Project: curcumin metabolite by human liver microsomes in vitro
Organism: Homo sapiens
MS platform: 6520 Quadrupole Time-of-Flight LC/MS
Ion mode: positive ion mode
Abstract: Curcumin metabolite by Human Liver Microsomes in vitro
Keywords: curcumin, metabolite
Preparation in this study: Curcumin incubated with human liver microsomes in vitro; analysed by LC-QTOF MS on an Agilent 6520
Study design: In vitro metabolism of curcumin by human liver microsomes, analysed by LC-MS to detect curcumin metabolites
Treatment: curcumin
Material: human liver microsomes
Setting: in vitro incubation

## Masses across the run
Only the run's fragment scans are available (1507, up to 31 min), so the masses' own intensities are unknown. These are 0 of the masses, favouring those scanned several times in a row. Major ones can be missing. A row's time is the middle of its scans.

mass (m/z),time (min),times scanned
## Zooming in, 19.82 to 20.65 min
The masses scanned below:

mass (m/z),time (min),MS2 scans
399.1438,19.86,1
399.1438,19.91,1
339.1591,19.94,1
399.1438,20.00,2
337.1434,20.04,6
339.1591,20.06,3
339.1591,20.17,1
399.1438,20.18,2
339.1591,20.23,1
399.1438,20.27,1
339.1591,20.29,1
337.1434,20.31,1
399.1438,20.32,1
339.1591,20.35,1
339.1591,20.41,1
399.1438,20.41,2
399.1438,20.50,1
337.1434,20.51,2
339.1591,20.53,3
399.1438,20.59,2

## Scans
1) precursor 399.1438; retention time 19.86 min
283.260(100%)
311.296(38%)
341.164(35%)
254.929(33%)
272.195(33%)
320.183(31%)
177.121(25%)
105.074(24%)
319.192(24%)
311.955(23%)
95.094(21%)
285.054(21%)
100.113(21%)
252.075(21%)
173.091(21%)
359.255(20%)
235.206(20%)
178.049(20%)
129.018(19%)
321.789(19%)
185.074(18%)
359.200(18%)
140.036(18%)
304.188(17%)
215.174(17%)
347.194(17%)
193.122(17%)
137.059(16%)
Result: Small ions: 173.091 C7H13N2O3+.

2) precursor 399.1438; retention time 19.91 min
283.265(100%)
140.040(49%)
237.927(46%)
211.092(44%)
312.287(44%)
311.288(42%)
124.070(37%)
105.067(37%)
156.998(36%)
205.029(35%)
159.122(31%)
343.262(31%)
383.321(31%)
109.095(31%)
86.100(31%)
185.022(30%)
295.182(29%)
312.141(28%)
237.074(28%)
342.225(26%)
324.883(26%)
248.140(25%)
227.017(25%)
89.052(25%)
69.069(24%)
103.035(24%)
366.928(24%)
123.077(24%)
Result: Small ions: 69.069 C5H9+.

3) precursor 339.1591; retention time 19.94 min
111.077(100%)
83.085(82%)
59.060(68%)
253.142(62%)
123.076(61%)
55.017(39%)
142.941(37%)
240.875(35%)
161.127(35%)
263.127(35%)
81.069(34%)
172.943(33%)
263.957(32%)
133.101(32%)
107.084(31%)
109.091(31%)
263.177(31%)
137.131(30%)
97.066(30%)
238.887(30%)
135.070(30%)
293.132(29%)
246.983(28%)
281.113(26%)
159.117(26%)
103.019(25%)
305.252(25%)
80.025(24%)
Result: Small ions: 159.117 C12H15+, 133.101 C10H13+, 83.085 C6H11+, 59.060 C2H7N2+, 55.017 C3H3O+.

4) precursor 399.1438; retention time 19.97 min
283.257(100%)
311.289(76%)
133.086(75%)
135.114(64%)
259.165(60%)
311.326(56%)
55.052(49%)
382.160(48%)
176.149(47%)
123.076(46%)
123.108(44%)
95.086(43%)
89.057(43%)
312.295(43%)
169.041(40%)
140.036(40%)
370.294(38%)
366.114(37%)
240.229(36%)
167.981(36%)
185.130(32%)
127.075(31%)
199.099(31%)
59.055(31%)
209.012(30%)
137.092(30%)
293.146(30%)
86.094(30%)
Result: Small ions: 133.086 C6H13O3+, 95.086 C7H11+. Possible markers: 133.086 (polyethylene glycol unit).

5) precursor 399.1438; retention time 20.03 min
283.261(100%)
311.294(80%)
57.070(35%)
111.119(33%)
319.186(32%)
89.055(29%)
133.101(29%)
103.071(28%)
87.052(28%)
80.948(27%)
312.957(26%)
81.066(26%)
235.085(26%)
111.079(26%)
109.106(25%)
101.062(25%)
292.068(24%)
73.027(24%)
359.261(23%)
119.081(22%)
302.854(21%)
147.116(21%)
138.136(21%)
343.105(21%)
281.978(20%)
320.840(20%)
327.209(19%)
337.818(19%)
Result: Mass differences fit SO3 to 319.186. Small ions: 147.116 C11H15+, 133.101 C10H13+, 119.081 C4H11N2O2+, 57.070 C4H9+.

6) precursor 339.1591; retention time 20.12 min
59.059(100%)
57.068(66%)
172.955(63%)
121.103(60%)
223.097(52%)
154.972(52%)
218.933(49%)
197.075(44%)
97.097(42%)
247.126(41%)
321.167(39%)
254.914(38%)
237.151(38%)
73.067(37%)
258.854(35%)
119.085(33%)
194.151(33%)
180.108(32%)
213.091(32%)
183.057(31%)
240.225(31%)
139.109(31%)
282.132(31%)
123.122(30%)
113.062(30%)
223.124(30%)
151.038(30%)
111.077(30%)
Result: Ion formula probably C21H23O4+. Much of the strong signal is not assigned to this ion.

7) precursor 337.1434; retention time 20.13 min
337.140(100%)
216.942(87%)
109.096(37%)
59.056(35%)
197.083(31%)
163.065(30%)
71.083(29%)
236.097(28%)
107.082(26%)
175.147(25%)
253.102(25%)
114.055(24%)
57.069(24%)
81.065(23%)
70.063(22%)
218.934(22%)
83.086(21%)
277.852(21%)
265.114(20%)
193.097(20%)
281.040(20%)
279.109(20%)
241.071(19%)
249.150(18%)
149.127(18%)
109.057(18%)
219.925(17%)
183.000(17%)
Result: Small ions: 114.055 C5H8NO2+, 83.086 C6H11+, 57.069 C4H9+.

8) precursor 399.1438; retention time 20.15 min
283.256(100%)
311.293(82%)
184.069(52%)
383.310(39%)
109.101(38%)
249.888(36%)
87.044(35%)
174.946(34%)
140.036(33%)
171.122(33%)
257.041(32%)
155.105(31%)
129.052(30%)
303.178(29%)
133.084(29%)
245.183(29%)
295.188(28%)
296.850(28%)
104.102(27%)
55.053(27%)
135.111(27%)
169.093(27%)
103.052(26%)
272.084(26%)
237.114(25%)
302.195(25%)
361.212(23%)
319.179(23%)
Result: Small ions: 109.101 C8H13+, 87.044 C4H7O2+, 55.053 C4H7+.

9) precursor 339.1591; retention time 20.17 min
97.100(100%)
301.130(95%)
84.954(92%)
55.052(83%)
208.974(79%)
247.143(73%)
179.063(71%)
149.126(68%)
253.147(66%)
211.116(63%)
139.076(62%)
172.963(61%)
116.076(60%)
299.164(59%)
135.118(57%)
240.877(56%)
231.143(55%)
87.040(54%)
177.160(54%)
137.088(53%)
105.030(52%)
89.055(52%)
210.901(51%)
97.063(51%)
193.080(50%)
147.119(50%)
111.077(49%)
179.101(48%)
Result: Ion formula probably C21H23O4+. Much of the strong signal is not assigned to this ion.

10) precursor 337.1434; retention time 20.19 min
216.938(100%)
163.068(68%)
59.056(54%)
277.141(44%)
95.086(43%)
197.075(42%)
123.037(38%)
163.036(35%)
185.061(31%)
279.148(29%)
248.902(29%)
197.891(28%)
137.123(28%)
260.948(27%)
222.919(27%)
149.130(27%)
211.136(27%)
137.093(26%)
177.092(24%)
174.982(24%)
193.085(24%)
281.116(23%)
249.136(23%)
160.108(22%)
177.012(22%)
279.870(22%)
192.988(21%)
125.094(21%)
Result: Small ions: 95.086 C7H11+.

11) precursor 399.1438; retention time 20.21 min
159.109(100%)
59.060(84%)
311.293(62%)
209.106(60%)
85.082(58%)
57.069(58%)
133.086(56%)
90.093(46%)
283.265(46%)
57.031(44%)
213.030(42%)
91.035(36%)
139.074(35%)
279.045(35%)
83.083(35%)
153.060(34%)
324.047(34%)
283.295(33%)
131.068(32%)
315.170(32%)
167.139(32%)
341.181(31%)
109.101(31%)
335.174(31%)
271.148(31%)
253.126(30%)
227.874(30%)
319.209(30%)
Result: Small ions: 109.101 C8H13+, 59.060 C2H7N2+, 57.069 C4H9+.

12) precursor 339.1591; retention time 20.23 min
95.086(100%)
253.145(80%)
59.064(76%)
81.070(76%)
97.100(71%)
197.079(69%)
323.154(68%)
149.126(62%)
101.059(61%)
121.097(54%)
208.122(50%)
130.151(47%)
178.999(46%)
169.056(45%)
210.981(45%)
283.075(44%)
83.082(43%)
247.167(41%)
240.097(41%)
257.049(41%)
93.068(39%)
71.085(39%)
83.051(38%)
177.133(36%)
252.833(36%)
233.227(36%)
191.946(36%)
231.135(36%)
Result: Ion formula probably C21H23O4+. Much of the strong signal is not assigned to this ion.

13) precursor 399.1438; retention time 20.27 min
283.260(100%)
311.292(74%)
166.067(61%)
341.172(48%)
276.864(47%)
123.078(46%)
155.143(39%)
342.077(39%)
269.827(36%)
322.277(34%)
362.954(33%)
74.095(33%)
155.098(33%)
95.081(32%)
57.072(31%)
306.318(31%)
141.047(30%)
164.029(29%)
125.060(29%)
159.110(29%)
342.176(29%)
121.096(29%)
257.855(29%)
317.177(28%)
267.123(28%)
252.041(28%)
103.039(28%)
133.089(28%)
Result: Small ions: 125.060 C7H9O2+, 121.096 C4H13N2O2+, 103.039 C4H7O3+.

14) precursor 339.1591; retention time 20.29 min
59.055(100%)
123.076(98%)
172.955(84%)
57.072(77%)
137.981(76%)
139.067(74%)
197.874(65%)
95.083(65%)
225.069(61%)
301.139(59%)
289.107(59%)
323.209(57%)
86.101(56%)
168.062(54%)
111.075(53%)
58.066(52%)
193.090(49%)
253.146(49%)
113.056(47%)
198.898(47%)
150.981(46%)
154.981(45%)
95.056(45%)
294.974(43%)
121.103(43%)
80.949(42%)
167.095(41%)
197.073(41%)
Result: Ion formula probably C21H23O4+. This scan alone may not settle the call. Much of the strong signal is not assigned to this ion.

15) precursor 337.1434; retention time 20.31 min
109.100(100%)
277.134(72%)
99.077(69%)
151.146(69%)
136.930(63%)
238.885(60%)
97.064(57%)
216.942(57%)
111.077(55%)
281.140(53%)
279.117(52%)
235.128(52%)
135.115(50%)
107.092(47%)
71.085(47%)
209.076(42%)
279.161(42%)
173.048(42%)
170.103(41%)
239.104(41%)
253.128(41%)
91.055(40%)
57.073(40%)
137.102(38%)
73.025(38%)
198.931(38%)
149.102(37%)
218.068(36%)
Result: Ion formula probably C21H21O4+. Much of the strong signal is not assigned to this ion.

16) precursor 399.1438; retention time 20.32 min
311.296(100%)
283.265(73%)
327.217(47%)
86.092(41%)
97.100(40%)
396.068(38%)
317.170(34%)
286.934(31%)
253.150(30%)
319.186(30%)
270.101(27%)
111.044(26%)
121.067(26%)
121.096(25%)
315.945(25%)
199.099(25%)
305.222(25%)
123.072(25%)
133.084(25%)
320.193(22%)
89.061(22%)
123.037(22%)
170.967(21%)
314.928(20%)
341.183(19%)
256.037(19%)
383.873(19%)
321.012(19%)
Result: Mass differences fit SO3 to 319.186, C5H7NO3 to 270.101.

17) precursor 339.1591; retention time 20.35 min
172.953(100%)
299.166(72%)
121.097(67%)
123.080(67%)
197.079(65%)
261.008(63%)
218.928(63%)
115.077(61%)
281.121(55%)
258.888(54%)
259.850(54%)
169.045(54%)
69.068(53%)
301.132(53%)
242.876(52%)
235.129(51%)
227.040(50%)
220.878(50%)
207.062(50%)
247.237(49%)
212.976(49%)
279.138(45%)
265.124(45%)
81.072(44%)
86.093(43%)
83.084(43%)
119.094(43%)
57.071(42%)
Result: Ion formula probably C21H23O4+. This scan alone may not settle the call. Much of the strong signal is not assigned to this ion.

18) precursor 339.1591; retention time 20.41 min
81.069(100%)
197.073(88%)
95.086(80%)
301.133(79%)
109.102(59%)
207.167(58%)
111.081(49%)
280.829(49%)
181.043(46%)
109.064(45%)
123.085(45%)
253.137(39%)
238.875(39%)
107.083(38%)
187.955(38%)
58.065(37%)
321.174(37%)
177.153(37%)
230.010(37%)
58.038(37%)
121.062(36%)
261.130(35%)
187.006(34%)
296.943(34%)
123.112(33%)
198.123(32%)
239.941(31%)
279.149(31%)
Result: Ion formula probably C21H23O4+. Much of the strong signal is not assigned to this ion.

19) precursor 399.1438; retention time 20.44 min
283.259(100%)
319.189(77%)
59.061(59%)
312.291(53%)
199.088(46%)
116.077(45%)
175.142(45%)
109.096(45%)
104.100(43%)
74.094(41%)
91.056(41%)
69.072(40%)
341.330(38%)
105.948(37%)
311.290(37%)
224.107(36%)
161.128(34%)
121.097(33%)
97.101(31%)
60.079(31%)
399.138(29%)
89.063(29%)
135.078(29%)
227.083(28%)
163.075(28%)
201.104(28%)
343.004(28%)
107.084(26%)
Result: Small ions: 97.101 C7H13+, 59.061 C2H7N2+.

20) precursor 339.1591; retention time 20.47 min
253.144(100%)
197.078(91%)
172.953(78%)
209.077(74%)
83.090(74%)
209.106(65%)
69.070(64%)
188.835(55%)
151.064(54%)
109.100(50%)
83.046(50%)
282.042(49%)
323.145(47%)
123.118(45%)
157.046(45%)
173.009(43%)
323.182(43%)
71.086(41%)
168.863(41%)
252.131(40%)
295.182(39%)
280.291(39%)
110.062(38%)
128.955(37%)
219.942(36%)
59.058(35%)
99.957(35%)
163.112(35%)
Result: Ion formula probably C21H23O4+. Much of the strong signal is not assigned to this ion.

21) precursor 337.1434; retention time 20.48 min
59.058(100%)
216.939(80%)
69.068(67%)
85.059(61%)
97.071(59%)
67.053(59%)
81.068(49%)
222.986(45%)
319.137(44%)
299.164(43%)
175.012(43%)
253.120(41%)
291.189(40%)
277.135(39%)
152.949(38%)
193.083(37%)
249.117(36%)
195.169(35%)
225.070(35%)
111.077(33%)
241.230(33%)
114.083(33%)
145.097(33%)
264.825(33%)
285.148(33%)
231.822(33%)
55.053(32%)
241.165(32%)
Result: Ion formula probably C21H21O4+. Much of the strong signal is not assigned to this ion.

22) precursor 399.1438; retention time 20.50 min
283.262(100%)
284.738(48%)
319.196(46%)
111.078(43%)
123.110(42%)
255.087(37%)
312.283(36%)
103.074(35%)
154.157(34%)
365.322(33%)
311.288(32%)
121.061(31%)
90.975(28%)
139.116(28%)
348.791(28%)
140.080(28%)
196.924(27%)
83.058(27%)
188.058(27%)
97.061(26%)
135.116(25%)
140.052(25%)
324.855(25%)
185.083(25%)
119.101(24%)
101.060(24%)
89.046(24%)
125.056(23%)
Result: Small ions: 135.116 C10H15+, 101.060 C5H9O2+.

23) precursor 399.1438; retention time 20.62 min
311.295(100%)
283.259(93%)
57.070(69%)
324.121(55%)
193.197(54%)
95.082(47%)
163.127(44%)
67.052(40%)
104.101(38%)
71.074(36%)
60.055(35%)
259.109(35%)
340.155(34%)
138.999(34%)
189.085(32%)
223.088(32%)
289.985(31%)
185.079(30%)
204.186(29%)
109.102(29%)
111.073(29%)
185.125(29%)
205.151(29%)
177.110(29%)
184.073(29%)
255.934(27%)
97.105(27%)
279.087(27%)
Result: Small ions: 109.102 C8H13+, 57.070 C4H9+.

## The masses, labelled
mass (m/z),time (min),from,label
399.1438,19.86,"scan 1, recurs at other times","no label (perhaps background, or a peak's tail)"
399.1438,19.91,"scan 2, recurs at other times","no label (perhaps background, or a peak's tail)"
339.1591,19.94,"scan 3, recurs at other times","no label (perhaps background, or a peak's tail)"
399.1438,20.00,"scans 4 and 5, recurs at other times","no label (perhaps background, or a peak's tail)"
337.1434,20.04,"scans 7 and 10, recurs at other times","no label (perhaps background, or a peak's tail)"
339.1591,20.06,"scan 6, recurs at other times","tentatively C21H23O4+ (the spectrum may be mixed) (perhaps background, or a peak's tail)"
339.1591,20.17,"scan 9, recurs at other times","tentatively C21H23O4+ (the spectrum may be mixed) (perhaps background, or a peak's tail)"
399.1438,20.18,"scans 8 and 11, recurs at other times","no label (perhaps background, or a peak's tail)"
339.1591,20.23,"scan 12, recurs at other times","tentatively C21H23O4+ (the spectrum may be mixed) (perhaps background, or a peak's tail)"
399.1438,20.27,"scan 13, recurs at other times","no label (perhaps background, or a peak's tail)"
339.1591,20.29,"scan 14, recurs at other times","tentatively C21H23O4+ (the spectrum may be mixed) (perhaps background, or a peak's tail)"
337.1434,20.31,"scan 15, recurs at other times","tentatively C21H21O4+ (the spectrum may be mixed) (perhaps background, or a peak's tail)"
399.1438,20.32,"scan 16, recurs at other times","no label (perhaps background, or a peak's tail)"
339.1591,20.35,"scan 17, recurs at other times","tentatively C21H23O4+ (the spectrum may be mixed) (perhaps background, or a peak's tail)"
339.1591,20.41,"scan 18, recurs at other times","tentatively C21H23O4+ (the spectrum may be mixed) (perhaps background, or a peak's tail)"
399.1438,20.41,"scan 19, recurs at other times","no label (perhaps background, or a peak's tail)"
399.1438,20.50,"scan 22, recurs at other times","no label (perhaps background, or a peak's tail)"
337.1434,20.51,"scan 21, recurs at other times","tentatively C21H21O4+ (the spectrum may be mixed) (perhaps background, or a peak's tail)"
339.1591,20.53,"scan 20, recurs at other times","tentatively C21H23O4+ (the spectrum may be mixed) (perhaps background, or a peak's tail)"
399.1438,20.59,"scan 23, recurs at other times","no label (perhaps background, or a peak's tail)"